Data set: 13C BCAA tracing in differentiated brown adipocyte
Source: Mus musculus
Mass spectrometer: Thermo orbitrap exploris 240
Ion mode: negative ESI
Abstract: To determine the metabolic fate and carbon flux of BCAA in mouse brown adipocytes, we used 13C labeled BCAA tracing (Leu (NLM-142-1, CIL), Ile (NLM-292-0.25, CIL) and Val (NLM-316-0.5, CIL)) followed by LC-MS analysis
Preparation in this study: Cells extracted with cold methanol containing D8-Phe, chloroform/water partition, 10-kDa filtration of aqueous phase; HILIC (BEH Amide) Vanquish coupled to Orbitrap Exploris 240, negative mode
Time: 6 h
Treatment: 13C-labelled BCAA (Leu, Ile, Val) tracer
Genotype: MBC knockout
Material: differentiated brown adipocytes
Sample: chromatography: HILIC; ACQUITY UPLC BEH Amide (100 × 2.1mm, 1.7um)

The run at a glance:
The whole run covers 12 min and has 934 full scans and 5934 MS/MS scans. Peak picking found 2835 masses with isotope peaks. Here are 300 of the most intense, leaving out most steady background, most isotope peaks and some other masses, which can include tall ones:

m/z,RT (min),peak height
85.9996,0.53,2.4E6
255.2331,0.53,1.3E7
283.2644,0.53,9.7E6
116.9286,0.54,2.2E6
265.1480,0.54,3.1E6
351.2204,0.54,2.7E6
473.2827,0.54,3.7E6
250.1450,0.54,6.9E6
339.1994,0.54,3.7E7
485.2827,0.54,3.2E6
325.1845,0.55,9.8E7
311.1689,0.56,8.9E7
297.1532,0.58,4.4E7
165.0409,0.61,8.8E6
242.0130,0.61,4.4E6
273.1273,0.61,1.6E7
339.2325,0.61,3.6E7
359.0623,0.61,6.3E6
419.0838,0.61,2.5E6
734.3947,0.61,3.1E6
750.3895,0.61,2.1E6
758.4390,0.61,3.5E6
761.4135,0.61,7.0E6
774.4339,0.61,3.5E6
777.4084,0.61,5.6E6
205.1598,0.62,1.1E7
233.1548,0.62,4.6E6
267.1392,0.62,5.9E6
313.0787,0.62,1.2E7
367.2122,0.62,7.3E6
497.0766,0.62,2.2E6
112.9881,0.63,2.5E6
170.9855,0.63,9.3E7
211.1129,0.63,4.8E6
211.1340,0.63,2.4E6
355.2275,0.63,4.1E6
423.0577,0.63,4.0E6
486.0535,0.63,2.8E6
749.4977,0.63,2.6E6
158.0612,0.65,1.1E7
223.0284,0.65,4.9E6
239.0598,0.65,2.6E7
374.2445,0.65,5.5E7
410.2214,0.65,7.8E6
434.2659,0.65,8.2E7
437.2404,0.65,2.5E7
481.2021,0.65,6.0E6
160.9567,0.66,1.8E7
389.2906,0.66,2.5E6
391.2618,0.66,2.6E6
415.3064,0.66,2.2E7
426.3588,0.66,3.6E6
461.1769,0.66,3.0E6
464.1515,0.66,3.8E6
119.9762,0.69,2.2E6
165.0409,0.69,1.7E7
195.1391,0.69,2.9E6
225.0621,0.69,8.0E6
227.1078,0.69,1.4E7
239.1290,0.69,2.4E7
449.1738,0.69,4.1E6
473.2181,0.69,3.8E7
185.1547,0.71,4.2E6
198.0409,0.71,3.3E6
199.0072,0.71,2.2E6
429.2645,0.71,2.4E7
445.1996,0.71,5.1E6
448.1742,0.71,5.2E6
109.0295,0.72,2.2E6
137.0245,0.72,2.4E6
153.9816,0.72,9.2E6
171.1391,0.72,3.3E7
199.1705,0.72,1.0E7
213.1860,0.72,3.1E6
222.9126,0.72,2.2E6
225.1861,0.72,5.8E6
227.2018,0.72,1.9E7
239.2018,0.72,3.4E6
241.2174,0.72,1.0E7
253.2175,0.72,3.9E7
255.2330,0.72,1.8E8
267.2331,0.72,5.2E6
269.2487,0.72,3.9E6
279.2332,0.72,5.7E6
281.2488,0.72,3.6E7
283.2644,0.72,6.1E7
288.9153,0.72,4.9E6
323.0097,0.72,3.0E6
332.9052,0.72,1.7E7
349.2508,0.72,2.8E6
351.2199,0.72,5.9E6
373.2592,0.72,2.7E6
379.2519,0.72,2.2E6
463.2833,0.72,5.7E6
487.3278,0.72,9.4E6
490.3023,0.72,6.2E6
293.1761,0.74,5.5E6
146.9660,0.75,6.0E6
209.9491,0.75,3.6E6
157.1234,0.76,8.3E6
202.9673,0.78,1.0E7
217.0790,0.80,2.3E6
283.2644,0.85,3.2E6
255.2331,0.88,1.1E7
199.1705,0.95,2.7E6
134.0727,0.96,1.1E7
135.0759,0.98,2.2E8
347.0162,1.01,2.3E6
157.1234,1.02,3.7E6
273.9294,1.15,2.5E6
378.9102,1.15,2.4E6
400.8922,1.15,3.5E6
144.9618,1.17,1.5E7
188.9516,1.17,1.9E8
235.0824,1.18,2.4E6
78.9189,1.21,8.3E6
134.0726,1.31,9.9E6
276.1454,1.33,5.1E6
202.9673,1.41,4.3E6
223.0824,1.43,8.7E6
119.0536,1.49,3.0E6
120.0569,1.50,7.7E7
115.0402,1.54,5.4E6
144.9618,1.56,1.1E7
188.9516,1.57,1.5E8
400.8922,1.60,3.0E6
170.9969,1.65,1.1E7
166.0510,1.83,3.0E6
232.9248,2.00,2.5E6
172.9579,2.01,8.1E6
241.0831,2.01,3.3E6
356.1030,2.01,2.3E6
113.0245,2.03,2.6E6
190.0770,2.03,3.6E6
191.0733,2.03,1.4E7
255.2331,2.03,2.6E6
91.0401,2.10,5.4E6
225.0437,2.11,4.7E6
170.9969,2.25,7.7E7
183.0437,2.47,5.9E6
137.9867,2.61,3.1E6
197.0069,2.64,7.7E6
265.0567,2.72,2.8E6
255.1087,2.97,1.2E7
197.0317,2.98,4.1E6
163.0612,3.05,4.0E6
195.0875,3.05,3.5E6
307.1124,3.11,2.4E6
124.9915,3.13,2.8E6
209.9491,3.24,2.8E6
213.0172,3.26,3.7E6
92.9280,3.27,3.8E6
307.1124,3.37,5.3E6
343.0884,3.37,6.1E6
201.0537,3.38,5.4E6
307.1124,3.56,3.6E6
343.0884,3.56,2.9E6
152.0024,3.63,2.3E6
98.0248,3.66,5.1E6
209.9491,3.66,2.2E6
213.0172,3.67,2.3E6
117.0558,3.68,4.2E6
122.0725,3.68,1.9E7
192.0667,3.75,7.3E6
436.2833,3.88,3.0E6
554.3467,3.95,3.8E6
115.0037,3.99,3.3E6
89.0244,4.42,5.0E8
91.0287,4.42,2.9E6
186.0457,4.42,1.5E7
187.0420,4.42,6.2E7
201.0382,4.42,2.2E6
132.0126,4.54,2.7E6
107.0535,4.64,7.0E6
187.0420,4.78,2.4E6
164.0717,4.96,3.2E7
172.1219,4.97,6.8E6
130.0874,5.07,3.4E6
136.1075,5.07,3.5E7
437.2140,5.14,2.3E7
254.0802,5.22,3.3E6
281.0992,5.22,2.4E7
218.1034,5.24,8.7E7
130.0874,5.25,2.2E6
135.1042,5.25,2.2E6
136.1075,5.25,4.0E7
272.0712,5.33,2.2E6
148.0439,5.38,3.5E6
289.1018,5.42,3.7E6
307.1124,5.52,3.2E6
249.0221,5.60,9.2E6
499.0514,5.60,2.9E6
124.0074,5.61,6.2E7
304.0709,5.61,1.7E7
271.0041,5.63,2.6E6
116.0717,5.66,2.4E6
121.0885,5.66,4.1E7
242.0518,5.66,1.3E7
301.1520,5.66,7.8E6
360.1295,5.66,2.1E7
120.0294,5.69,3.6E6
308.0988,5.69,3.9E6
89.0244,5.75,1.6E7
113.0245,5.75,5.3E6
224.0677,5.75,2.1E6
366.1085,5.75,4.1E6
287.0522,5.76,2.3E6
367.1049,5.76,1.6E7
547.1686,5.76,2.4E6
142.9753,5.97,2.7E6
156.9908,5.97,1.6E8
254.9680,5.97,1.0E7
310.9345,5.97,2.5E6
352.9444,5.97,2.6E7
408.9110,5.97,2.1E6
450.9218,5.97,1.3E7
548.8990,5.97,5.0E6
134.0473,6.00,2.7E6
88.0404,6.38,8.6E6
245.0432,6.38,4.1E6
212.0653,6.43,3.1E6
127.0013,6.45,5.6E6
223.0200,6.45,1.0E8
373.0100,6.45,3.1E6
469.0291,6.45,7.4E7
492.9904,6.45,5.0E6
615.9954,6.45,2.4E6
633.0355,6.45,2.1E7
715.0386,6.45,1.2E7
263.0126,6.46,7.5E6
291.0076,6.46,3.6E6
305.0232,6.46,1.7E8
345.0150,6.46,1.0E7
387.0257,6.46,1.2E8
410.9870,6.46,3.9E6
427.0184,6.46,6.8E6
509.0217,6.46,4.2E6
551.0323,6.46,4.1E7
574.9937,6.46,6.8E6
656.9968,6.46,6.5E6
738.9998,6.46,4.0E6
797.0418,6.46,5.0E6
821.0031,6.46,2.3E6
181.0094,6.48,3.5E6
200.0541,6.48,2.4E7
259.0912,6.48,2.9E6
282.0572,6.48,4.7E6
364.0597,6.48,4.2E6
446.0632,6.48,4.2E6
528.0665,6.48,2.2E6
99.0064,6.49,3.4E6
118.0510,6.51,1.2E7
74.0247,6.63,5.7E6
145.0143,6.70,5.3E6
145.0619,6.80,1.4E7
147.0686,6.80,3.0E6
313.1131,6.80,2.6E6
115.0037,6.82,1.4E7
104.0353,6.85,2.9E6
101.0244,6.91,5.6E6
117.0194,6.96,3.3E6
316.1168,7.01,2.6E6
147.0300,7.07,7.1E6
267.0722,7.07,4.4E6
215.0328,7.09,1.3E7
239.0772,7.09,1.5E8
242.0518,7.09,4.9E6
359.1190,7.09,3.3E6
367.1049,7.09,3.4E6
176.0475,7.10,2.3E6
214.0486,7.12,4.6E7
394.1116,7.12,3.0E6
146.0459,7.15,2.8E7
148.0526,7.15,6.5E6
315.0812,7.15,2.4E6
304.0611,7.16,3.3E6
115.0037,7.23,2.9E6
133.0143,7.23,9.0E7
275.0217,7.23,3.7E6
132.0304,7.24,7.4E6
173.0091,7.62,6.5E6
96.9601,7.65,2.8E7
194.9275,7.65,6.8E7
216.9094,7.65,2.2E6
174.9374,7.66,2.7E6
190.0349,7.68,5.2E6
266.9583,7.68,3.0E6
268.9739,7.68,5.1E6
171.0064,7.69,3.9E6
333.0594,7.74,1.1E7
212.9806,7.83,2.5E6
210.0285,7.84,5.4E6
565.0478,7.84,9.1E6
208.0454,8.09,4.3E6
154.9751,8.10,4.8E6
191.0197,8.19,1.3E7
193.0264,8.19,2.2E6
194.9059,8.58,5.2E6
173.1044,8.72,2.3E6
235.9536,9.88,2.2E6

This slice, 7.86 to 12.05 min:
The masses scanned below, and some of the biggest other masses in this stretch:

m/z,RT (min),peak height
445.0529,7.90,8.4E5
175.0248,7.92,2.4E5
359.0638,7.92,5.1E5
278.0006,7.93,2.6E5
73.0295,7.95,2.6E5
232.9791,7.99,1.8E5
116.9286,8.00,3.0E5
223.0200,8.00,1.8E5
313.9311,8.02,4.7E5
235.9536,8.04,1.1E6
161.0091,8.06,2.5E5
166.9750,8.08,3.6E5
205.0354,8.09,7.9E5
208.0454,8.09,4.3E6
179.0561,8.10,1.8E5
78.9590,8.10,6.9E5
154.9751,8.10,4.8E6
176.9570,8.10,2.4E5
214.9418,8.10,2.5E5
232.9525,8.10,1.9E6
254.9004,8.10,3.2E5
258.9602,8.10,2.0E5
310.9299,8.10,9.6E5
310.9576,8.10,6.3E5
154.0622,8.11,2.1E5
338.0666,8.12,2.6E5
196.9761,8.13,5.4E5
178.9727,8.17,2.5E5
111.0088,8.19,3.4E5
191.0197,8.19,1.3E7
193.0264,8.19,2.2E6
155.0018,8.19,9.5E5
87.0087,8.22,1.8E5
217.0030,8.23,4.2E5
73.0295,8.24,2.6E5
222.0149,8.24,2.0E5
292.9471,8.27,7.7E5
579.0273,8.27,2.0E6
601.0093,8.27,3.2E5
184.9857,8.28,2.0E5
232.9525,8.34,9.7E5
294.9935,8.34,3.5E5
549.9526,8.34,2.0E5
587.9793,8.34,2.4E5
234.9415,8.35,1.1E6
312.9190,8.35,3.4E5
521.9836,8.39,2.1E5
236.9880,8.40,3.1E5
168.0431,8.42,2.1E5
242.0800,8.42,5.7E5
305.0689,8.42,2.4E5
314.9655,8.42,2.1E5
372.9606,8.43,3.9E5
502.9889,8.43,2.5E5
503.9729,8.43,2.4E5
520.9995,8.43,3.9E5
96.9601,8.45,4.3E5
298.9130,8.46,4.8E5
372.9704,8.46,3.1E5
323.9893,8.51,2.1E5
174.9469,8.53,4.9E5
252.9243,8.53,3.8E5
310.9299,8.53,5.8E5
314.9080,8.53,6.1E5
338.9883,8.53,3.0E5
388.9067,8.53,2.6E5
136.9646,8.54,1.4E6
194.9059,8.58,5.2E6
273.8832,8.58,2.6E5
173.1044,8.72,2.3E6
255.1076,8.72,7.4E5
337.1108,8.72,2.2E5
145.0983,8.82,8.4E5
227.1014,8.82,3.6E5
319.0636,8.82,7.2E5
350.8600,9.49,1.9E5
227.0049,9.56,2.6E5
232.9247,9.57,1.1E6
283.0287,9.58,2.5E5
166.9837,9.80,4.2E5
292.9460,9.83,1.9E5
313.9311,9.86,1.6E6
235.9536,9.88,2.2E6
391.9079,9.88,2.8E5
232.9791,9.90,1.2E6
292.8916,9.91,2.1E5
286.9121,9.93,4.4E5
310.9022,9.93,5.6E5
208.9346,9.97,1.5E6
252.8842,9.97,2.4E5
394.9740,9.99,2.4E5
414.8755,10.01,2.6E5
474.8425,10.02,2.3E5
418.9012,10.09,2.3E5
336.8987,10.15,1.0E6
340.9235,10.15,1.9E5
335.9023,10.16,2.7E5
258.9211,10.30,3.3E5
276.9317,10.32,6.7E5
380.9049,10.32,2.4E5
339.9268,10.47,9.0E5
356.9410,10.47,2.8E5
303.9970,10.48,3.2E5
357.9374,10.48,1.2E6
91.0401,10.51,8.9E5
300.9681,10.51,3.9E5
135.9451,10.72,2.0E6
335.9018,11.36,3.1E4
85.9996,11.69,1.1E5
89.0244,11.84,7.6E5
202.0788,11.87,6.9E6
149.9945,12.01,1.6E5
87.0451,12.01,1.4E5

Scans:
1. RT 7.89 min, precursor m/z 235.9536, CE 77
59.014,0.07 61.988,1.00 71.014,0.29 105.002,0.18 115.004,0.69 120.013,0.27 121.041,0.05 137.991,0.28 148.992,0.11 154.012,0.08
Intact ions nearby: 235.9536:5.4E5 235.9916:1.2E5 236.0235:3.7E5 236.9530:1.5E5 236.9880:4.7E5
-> No formula scored well. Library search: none. The spectrum may be mixed.

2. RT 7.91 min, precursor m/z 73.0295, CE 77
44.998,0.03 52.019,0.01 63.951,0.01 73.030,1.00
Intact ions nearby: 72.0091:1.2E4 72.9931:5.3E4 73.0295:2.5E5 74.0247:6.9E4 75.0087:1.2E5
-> The ion is C3H5O2-. Confidence 1.00.
Chance of each structure for C3H6O2 [M-H]-:
propionate, CCC(=O)O: 28%
something else: 72%
Annotated peaks:
73.030 C3H5O2- precursor
44.998 CHO2- (C2H4 lost)

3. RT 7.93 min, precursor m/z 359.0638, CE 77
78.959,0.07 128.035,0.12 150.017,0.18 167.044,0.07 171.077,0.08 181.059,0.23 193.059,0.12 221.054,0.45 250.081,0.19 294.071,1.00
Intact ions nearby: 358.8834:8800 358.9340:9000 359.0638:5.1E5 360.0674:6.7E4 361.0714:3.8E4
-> By mass alone: 171.077 C7H11N2O3-, 128.035 C5H6NO3-. No formula scored well. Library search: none.

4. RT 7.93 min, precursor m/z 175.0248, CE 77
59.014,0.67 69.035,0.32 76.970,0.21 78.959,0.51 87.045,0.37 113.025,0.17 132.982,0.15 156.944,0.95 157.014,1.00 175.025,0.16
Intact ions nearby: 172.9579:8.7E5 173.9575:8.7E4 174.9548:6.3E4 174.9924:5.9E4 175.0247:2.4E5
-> The ion is C6H7O6-. Confidence 1.00. Class: Carboxylic acids and derivatives.
Annotated peaks:
175.025 C6H7O6- precursor
157.014 C6H5O5- (H2O lost)
113.025 C5H5O3- (CH2O3 lost)
87.045 C4H7O2- (C2O4 lost)
69.035 C4H5O-
59.014 C2H3O2-

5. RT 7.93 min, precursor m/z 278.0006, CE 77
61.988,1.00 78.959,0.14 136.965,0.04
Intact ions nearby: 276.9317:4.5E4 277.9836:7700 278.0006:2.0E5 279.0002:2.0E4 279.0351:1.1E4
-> Ranked ion formulas (unconfirmed): C7H9N3O5PS- 0.26. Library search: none.

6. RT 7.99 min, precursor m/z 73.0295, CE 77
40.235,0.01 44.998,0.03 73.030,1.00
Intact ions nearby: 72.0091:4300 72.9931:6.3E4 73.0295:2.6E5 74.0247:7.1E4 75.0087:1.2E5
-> The ion is C3H5O2-. A better scan would help confirm this. Confidence 0.98.
Chance of each structure for C3H6O2 [M-H]-:
propionate, CCC(=O)O: 9%
Hydroxyacetone, CC(=O)CO: 4%
something else: 87%
Annotated peaks:
73.030 C3H5O2- precursor
44.998 CHO2- (C2H4 lost)

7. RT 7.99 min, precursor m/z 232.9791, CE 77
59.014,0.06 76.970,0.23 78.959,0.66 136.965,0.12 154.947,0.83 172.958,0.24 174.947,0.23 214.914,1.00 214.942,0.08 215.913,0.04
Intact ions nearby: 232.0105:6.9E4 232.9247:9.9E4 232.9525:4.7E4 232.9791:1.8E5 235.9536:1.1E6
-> Reads as inorganic or metal-containing ion. Confidence 0.80.

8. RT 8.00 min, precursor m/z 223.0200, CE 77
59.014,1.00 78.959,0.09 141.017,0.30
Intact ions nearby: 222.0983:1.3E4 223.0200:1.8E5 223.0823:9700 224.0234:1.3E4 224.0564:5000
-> Probably not a sample metabolite as such: salt cluster ion, C6H9O6Na2-. Confidence 0.97.

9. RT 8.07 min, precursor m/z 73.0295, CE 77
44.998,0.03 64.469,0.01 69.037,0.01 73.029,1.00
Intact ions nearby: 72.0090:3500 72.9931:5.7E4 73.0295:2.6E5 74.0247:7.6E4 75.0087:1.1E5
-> Ion C3H5O2-, likely [M-H]- of C3H6O2; structure open. A better scan would help confirm this. Confidence 0.92.
Chance of each structure for C3H6O2 [M-H]-:
propionate, CCC(=O)O: 30%
Methyl acetate, COC(C)=O: 6%
Hydroxyacetone, CC(=O)CO: 3%
something else: 61%
Annotated peaks:
73.029 C3H5O2- precursor
44.998 CHO2- (C2H4 lost)

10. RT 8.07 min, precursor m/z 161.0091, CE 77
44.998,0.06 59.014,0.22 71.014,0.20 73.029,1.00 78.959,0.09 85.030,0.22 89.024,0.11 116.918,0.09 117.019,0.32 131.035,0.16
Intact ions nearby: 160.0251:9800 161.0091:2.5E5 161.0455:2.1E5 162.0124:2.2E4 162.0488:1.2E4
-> The ion is C5H5O6-. Confidence 1.00.
Annotated peaks:
117.019 C4H5O4- (CO2 lost)
89.024 C3H5O3- (C2O3 lost)
73.029 C3H5O2- (C2O4 lost)
71.014 C3H3O2- (C2H2O4 lost)
59.014 C2H3O2-
44.998 CHO2-

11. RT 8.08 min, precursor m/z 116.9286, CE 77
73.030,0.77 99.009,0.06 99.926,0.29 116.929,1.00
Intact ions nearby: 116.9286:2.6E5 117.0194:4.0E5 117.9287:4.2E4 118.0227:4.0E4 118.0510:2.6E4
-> No formula scored well. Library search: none. The spectrum may be mixed.

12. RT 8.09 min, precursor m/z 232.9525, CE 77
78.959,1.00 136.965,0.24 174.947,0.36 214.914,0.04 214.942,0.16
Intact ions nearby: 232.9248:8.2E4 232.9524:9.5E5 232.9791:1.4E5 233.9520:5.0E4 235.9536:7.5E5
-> Reads as inorganic or metal-containing ion. Confidence 0.80.

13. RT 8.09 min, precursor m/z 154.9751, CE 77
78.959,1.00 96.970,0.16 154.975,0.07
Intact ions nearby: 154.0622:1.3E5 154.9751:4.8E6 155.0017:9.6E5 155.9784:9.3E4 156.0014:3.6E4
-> [M-H]- of C2H5O6P, probably 2-Phosphoglycolic Acid, O=C(O)COP(=O)(O)O. Confidence 0.82. Class: Organic phosphoric acids and derivatives.
Chance of each structure for C2H5O6P [M-H]-:
2-Phosphoglycolic Acid, O=C(O)COP(=O)(O)O: 82%
something else: 18%
Annotated peaks:
154.975 C2H4O6P- precursor
96.970 H2O4P- dihydrogen phosphate
78.959 O3P- metaphosphate

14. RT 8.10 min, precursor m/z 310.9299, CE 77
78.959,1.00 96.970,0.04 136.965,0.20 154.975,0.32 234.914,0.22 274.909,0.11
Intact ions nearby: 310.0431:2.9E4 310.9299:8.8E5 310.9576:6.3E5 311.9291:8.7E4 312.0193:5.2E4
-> Reads as inorganic or metal-containing ion. Confidence 0.80.

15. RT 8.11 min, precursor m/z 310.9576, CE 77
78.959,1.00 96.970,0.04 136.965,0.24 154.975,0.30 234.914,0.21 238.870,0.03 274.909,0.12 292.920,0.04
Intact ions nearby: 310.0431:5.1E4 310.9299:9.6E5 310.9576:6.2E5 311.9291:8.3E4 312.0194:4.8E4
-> Comes out with scan 13, and together they fit one molecule, C2H5O6P, as [M-H]- there and [2M-H]- here. Without that clue: Reads as inorganic or metal-containing ion. Confidence 0.80. The spectrum may be mixed.

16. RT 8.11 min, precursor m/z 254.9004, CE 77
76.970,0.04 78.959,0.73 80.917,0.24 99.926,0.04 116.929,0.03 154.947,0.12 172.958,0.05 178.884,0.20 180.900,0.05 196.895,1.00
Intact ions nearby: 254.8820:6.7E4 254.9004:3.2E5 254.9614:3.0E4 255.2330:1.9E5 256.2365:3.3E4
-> Reads as inorganic or metal-containing ion. Confidence 0.80.

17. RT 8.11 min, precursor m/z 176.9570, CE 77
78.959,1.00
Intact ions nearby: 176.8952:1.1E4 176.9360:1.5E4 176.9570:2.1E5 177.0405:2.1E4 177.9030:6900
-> Comes out with scan 13, and together they fit one molecule, C2H5O6P, as [M-H]- there and [M+Na-2H]- here. [M+Na-2H]- of C2H5O6P, probably 2-Phosphoglycolic Acid, O=C(O)COP(=O)(O)O. Confidence 0.77. Class: Organic phosphoric acids and derivatives. This ion alone may not settle the call.
Annotated peaks:
78.959 O3P- metaphosphate

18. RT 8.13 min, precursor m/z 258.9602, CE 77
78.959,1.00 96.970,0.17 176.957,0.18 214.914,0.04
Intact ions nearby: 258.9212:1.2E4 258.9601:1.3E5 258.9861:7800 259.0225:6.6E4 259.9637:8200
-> Reads as inorganic or metal-containing ion. Confidence 0.80.

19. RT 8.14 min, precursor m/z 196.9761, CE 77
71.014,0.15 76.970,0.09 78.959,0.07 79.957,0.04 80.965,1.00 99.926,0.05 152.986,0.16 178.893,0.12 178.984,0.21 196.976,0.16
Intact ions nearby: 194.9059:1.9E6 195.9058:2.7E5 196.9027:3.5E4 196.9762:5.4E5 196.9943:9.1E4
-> Ion C4H5O7S-, likely [M-H]- of C4H6O7S; structure open. Confidence 1.00.
Chance of each structure for C4H6O7S [M-H]-:
Sulfosuccinic acid, O=C(O)CC(C(=O)O)S(=O)(=O)O: 38%
2-(sulfomethyl)propanedioic acid, O=C(O)C(CS(=O)(=O)O)C(=O)O: 9%
2-hydroxy-3-oxo-2-sulfobutanoic acid, CC(=O)C(O)(C(=O)O)S(=O)(=O)O: 3%
something else: 50%
Annotated peaks:
196.976 C4H5O7S- precursor
152.986 C3H5O5S- (CO2 lost)
80.965 HO3S-
76.970 CHO2S-
71.014 C3H3O2-

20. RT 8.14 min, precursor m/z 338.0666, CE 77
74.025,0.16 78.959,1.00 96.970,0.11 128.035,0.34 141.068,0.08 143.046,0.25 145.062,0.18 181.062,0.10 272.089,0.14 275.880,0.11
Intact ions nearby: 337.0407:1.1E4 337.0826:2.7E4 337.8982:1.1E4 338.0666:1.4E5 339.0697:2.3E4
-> The ion is C10H16N3O8S-. A better scan would help confirm this. Much of the strong signal is not assigned to this ion.

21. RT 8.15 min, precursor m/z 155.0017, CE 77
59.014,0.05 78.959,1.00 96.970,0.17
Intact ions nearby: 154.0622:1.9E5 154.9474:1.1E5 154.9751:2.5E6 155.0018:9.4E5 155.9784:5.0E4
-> Reads as inorganic or metal-containing ion. Confidence 0.80. The spectrum may be mixed.

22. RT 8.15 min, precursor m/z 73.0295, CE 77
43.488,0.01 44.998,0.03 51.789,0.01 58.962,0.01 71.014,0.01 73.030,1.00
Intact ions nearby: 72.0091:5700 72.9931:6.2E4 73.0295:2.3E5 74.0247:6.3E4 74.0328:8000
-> Ion C3H5O2-, likely [M-H]- of C3H6O2; structure open.

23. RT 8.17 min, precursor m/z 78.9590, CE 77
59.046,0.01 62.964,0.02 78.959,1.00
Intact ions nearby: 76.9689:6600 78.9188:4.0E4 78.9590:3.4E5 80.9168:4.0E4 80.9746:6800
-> Comes out with scan 13, which has this ion among its fragments, so it may be a piece formed before the scan. Without that clue: Reads as inorganic or metal-containing ion. A better scan would help confirm this. Confidence 0.78.

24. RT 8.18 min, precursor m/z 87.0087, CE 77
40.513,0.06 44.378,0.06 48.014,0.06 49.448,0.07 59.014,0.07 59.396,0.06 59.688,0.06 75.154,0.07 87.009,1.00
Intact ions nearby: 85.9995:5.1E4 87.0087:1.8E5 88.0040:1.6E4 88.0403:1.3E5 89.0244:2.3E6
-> The ion is C3H3O3-. A better scan would help confirm this.

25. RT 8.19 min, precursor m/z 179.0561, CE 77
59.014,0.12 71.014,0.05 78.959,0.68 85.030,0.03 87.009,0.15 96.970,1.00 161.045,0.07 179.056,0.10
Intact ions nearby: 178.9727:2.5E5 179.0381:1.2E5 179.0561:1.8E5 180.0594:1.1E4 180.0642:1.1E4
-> The ion is C6H11O6-. Much of the strong signal is not assigned to this ion. The spectrum may be mixed.

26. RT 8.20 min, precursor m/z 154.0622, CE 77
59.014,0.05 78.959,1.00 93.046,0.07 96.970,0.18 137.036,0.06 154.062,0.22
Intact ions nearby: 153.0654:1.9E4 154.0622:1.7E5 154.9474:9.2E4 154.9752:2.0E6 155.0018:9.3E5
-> The ion is C6H8N3O2-. Much of the strong signal is not assigned to this ion.

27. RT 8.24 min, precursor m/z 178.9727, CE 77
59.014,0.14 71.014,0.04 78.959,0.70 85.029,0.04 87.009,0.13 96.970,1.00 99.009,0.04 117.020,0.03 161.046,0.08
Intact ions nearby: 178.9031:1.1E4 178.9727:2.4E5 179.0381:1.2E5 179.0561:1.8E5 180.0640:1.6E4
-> Probably not a sample metabolite as such: salt cluster ion, C2H5O6PNa-. Confidence 0.95. The spectrum may be mixed.

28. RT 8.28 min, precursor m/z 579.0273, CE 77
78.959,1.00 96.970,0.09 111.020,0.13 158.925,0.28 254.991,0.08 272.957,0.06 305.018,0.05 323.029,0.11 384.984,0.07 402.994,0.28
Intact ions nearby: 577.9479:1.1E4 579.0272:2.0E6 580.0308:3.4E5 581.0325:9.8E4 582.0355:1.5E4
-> Uridine 5'-diphosphoglucuronic acid, C15H22N2O18P2, [M-H]-, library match (level 2). SMILES OC1C(O)C(COP(=O)(O)OP(=O)(O)OC2OC(C(=O)O)C(O)C(O)C2O)OC1n1ccc(=O)[nH]c1=O Stereochemistry is not determined. Belongs to Pyrimidine nucleotides.
Annotated peaks:
402.994 C9H13N2O12P2-
384.984 C9H11N2O11P2-
323.029 C9H12N2O9P-
305.018 C9H10N2O8P-
272.957 C5H7O9P2-
254.991 C6H8O9P-
111.020 C4H3N2O2-
96.970 H2O4P-
78.959 O3P-

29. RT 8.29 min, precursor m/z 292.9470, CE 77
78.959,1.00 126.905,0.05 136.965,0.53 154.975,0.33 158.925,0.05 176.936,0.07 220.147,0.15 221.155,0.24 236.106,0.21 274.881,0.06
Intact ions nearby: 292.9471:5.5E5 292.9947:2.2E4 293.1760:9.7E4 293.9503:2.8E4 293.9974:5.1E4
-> Reads as inorganic or metal-containing ion. Confidence 0.80.

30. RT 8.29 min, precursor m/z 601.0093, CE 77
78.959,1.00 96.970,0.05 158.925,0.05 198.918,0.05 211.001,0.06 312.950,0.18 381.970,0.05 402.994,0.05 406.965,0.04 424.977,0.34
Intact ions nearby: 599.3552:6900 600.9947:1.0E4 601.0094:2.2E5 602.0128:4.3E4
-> Elutes with scan 28, and together they fit one molecule, C15H22N2O18P2, as [M-H]- there and [M+Na-2H]- here. Likely Uridine 5'-diphosphoglucuronic acid, O=C(O)C1OC(OP(=O)(O)OP(=O)(O)OCC2OC(n3ccc(=O)[nH]c3=O)C(O)C2O)C(O)C(O)C1O or a close isomer (C15H22N2O18P2, [M+Na-2H]-). Confidence 0.84. Class: Pyrimidine nucleotides. This ion alone may not settle the call.
Annotated peaks:
381.970 C8H11NNaO11P2-
96.970 H2O4P-
78.959 O3P-

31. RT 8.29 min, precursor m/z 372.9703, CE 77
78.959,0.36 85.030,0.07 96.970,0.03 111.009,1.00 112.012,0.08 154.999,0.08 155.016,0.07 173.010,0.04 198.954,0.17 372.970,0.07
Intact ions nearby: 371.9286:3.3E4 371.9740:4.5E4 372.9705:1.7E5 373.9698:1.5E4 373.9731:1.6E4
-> By mass alone: 111.009 C5H3O3-, 85.030 C4H5O2-. No formula scored well. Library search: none.

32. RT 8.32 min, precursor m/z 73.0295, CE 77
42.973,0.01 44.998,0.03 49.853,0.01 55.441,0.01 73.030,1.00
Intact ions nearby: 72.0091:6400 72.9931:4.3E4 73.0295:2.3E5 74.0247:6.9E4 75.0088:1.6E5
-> The ion is C3H5O2-. A better scan would help confirm this. Confidence 0.98.
Chance of each structure for C3H6O2 [M-H]-:
propionate, CCC(=O)O: 9%
Hydroxyacetone, CC(=O)CO: 5%
Methyl acetate, COC(C)=O: 3%
something else: 83%
Annotated peaks:
73.030 C3H5O2- precursor
44.998 CHO2- (C2H4 lost)

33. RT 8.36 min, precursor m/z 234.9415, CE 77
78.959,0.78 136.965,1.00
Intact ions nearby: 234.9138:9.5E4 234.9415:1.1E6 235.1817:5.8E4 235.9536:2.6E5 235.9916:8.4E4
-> Ion C2H5O9P2-, likely [M-H]- of C2H6O9P2; structure open. Confidence 0.83.
Chance of each structure for C2H6O9P2 [M-H]-:
phosphono 2-phosphonooxyacetate, O=C(COP(=O)(O)O)OP(=O)(O)O: 19%
O=C(O)COP(=O)(O)OP(=O)(O)O (in silico): 7%
O=C(O)C(OP(=O)(O)O)P(=O)(O)O (in silico): 3%
something else: 71%
Annotated peaks:
136.965 C2H2O5P- (H3PO4 lost)
78.959 O3P-

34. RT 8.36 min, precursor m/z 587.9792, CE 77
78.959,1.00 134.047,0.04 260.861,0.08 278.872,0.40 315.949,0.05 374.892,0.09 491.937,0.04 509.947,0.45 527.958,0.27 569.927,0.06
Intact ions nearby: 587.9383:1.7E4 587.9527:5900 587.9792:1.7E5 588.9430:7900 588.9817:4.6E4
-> Reads as inorganic or metal-containing ion. Confidence 0.80.

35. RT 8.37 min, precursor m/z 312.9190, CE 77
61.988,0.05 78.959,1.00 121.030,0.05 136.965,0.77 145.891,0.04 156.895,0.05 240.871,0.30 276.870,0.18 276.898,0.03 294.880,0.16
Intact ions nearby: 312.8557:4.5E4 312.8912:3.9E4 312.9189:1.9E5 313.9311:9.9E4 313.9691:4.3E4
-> Reads as inorganic or metal-containing ion. Confidence 0.80.

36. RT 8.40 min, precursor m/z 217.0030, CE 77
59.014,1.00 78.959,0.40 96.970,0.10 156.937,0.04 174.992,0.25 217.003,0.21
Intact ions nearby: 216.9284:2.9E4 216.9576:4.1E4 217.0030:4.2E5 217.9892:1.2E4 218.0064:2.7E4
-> Precursor loses C2H2O to 174.992. By mass alone: 59.014 C2H3O2-. Ranked ion formulas (unconfirmed): C4H11O6P2- 0.33. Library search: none.

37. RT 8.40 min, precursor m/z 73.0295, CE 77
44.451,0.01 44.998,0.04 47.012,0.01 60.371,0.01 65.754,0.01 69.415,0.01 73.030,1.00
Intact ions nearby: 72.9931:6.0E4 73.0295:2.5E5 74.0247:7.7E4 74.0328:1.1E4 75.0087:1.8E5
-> The ion is C3H5O2-. A better scan would help confirm this.

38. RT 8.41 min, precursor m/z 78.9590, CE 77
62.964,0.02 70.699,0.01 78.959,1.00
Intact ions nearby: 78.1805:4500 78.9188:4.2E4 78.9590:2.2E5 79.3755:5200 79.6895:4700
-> This mass peaks at the same time as that of scan 13, which has this ion among its fragments, so it may be a piece broken off in the ion source. Going by this scan only: Reads as inorganic or metal-containing ion. A better scan would help confirm this. Confidence 0.78.

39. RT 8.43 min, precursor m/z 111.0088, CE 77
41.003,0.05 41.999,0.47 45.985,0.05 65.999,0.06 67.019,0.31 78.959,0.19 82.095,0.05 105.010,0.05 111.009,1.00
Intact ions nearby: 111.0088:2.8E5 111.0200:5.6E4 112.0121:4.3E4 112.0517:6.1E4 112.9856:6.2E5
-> Precursor loses CO2 to 67.019. By mass alone: 67.019 C4H3O-, 41.003 C2HO-. No formula scored well. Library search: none.

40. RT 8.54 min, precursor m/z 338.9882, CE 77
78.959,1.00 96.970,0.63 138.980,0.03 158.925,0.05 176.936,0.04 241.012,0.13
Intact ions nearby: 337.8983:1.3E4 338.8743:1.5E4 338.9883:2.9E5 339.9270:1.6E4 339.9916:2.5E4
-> Ion C6H13O12P2-, likely [M-H]- of C6H14O12P2; structure open. Confidence 0.98. Class: Organooxygen compounds.
Annotated peaks:
241.012 C6H10O8P- (H3PO4 lost)
96.970 H2O4P-
78.959 O3P-

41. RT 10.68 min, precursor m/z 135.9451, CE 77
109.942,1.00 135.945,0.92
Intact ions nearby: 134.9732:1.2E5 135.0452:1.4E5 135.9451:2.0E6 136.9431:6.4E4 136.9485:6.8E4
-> Reads as inorganic or metal-containing ion. Confidence 0.80.

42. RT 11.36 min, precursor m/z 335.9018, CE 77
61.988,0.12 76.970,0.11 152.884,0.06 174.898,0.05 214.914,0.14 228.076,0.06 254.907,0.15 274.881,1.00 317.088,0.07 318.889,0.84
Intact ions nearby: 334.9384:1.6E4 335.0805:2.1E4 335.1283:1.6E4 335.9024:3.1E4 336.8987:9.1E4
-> Reads as inorganic or metal-containing ion. Confidence 0.80.

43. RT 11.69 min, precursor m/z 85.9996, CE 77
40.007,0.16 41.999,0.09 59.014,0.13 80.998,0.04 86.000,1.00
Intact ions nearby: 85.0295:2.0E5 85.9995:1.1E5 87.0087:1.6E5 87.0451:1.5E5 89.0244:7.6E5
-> The ion is CN3O2-.

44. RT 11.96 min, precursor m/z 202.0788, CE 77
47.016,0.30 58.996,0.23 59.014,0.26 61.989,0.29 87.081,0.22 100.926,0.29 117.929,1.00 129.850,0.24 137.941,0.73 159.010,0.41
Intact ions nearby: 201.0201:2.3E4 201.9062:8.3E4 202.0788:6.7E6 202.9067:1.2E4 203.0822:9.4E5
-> No formula scored well. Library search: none.

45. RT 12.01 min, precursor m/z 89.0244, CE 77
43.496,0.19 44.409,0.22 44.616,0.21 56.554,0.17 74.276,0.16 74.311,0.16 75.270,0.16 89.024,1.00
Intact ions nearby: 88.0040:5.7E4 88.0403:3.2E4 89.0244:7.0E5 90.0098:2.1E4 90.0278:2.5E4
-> The ion is C3H5O3-. A better scan would help confirm this. Much of the strong signal is not assigned to this ion.

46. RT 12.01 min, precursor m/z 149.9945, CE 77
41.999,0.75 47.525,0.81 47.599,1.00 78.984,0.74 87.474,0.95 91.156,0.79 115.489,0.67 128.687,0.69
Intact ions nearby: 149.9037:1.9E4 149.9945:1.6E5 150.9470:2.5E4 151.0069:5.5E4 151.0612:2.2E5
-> The ion is C5N3O3-. A better scan would help confirm this. Much of the strong signal is not assigned to this ion.

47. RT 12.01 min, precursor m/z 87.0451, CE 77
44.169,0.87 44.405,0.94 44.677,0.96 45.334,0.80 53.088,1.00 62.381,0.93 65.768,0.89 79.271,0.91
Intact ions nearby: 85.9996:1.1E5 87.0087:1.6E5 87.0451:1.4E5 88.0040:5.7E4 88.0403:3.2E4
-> The ion is C4H7O2-. A better scan would help confirm this. Much of the strong signal is not assigned to this ion. The spectrum may be mixed.

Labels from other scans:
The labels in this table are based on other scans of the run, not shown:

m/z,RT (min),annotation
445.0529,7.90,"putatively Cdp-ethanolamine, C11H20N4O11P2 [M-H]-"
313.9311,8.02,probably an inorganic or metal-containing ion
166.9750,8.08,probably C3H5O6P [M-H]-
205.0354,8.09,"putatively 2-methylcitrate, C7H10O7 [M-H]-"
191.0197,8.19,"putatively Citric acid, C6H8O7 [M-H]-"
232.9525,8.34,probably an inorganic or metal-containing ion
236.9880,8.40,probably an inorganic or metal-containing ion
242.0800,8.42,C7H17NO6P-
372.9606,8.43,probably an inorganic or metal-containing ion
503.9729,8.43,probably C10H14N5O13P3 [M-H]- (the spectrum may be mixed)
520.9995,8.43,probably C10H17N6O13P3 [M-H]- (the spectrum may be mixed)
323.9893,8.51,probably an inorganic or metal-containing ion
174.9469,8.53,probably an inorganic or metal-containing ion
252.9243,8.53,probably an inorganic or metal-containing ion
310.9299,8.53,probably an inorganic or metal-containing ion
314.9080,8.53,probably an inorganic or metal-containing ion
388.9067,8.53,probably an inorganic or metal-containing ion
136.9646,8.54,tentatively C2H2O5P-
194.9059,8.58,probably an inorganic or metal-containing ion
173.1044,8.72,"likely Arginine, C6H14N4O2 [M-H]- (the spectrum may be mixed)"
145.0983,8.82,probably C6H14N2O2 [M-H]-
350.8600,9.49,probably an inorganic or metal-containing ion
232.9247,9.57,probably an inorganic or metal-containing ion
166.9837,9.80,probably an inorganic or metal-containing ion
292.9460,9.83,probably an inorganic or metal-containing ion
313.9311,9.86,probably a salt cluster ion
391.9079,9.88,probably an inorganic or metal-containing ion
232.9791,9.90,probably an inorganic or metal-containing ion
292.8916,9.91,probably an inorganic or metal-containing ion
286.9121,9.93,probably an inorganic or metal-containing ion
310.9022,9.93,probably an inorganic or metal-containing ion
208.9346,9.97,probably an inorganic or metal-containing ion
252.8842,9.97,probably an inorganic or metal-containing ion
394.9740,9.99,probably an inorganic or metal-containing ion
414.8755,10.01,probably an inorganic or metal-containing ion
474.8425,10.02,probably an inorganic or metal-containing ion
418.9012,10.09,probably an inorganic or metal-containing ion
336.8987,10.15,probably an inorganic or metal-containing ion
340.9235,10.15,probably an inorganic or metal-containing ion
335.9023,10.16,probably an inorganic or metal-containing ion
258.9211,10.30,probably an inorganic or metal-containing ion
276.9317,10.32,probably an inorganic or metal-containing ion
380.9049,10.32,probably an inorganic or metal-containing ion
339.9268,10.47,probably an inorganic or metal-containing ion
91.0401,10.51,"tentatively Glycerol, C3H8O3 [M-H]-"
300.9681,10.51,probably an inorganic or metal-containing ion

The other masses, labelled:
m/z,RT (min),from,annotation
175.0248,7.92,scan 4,C6H7O6-
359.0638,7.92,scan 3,not assigned
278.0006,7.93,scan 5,not assigned
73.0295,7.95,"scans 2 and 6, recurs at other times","C3H5O2- (perhaps background, or a peak's tail)"
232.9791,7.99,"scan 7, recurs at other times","probably an inorganic or metal-containing ion (perhaps background, or a peak's tail)"
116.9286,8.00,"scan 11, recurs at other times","not assigned (perhaps background, or a peak's tail)"
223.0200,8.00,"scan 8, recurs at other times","probably a salt cluster ion (perhaps background, or a peak's tail)"
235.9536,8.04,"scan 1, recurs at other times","not assigned (perhaps background, or a peak's tail)"
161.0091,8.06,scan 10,C5H5O6-
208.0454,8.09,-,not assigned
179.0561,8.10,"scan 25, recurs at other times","probably C6H11O6- (the spectrum may be mixed) (perhaps background, or a peak's tail)"
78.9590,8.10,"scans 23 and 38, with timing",probably an in-source fragment of the molecule that gives 154.9751 (likely 2-Phosphoglycolic Acid)
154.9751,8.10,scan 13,"likely 2-Phosphoglycolic Acid, C2H5O6P [M-H]-"
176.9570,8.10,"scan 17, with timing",probably [M+Na-2H]- of the molecule that gives 154.9751 (likely 2-Phosphoglycolic Acid)
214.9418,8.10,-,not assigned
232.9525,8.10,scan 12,probably an inorganic or metal-containing ion
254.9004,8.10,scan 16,probably an inorganic or metal-containing ion
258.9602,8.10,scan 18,probably an inorganic or metal-containing ion
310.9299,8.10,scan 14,probably an inorganic or metal-containing ion
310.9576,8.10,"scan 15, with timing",probably [2M-H]- of the molecule that gives 154.9751 (likely 2-Phosphoglycolic Acid)
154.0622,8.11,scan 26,probably C6H8N3O2- (the spectrum may be mixed)
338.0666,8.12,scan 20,probably C10H16N3O8S- (the spectrum may be mixed)
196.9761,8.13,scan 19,probably C4H6O7S [M-H]-
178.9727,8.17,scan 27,probably a salt cluster ion
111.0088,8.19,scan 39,not assigned
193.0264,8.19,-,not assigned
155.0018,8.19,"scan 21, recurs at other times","probably an inorganic or metal-containing ion (perhaps background, or a peak's tail)"
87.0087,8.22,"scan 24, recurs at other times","probably C3H3O3- (perhaps background, or a peak's tail)"
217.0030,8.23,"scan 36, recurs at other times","not assigned (perhaps background, or a peak's tail)"
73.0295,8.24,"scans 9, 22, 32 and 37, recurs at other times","probably C3H6O2 [M-H]- (perhaps background, or a peak's tail)"
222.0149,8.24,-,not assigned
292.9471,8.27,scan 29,probably an inorganic or metal-containing ion
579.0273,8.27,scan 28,"putatively Uridine 5'-diphosphoglucuronic acid or an isomer, C15H22N2O18P2 [M-H]-"
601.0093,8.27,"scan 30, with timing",probably [M+Na-2H]- of the molecule that gives 579.0273 (putatively Uridine 5'-diphosphoglucuronic acid or an isomer)
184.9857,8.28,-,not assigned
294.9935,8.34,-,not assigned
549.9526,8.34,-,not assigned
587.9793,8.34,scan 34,probably an inorganic or metal-containing ion
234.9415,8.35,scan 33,probably C2H6O9P2 [M-H]-
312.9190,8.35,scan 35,probably an inorganic or metal-containing ion
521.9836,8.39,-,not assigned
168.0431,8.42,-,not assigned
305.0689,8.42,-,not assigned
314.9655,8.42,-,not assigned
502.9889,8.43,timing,probably [M-H-H2O]- of the molecule that gives 520.9995 (C10H17N6O13P3)
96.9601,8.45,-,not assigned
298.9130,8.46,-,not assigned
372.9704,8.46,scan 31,not assigned
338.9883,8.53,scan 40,probably C6H14O12P2 [M-H]-
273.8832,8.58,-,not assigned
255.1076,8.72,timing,probably [M-H+CH3COONa]- of the molecule that gives 173.1044 (likely Arginine)
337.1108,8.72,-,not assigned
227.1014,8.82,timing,probably [M-H+CH3COONa]- of the molecule that gives 145.0983 (C6H14N2O2)
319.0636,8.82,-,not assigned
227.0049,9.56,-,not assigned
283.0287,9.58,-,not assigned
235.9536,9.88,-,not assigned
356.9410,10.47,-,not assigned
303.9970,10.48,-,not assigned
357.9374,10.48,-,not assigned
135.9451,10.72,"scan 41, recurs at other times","probably an inorganic or metal-containing ion (perhaps background, or a peak's tail)"
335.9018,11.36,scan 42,probably an inorganic or metal-containing ion
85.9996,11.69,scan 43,probably CN3O2-
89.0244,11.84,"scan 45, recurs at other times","probably C3H5O3- (the spectrum may be mixed) (perhaps background, or a peak's tail)"
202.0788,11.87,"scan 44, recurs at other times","not assigned (perhaps background, or a peak's tail)"
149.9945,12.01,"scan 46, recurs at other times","probably C5N3O3- (the spectrum may be mixed) (perhaps background, or a peak's tail)"
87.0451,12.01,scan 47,probably C4H7O2- (the spectrum may be mixed)

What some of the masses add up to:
- At 8.10 min, 4 masses probably come from one molecule, likely 2-Phosphoglycolic Acid (C2H5O6P): 154.9751 [M-H]-, 176.9570 [M+Na-2H]-, 310.9576 [2M-H]- and 78.9590 fragment.
- At 8.27 min, 2 masses probably come from one molecule, putatively Uridine 5'-diphosphoglucuronic acid or an isomer (C15H22N2O18P2): 579.0273 [M-H]- and 601.0093 [M+Na-2H]-.
- At 8.43 min, 2 masses probably come from one molecule, C10H17N6O13P3: 520.9995 [M-H]- and 502.9889 [M-H-H2O]-.
- At 8.72 min, 2 masses probably come from one molecule, likely Arginine (C6H14N4O2): 173.1044 [M-H]- and 255.1076 [M-H+CH3COONa]-.
- At 8.82 min, 2 masses probably come from one molecule, C6H14N2O2: 145.0983 [M-H]- and 227.1014 [M-H+CH3COONa]-.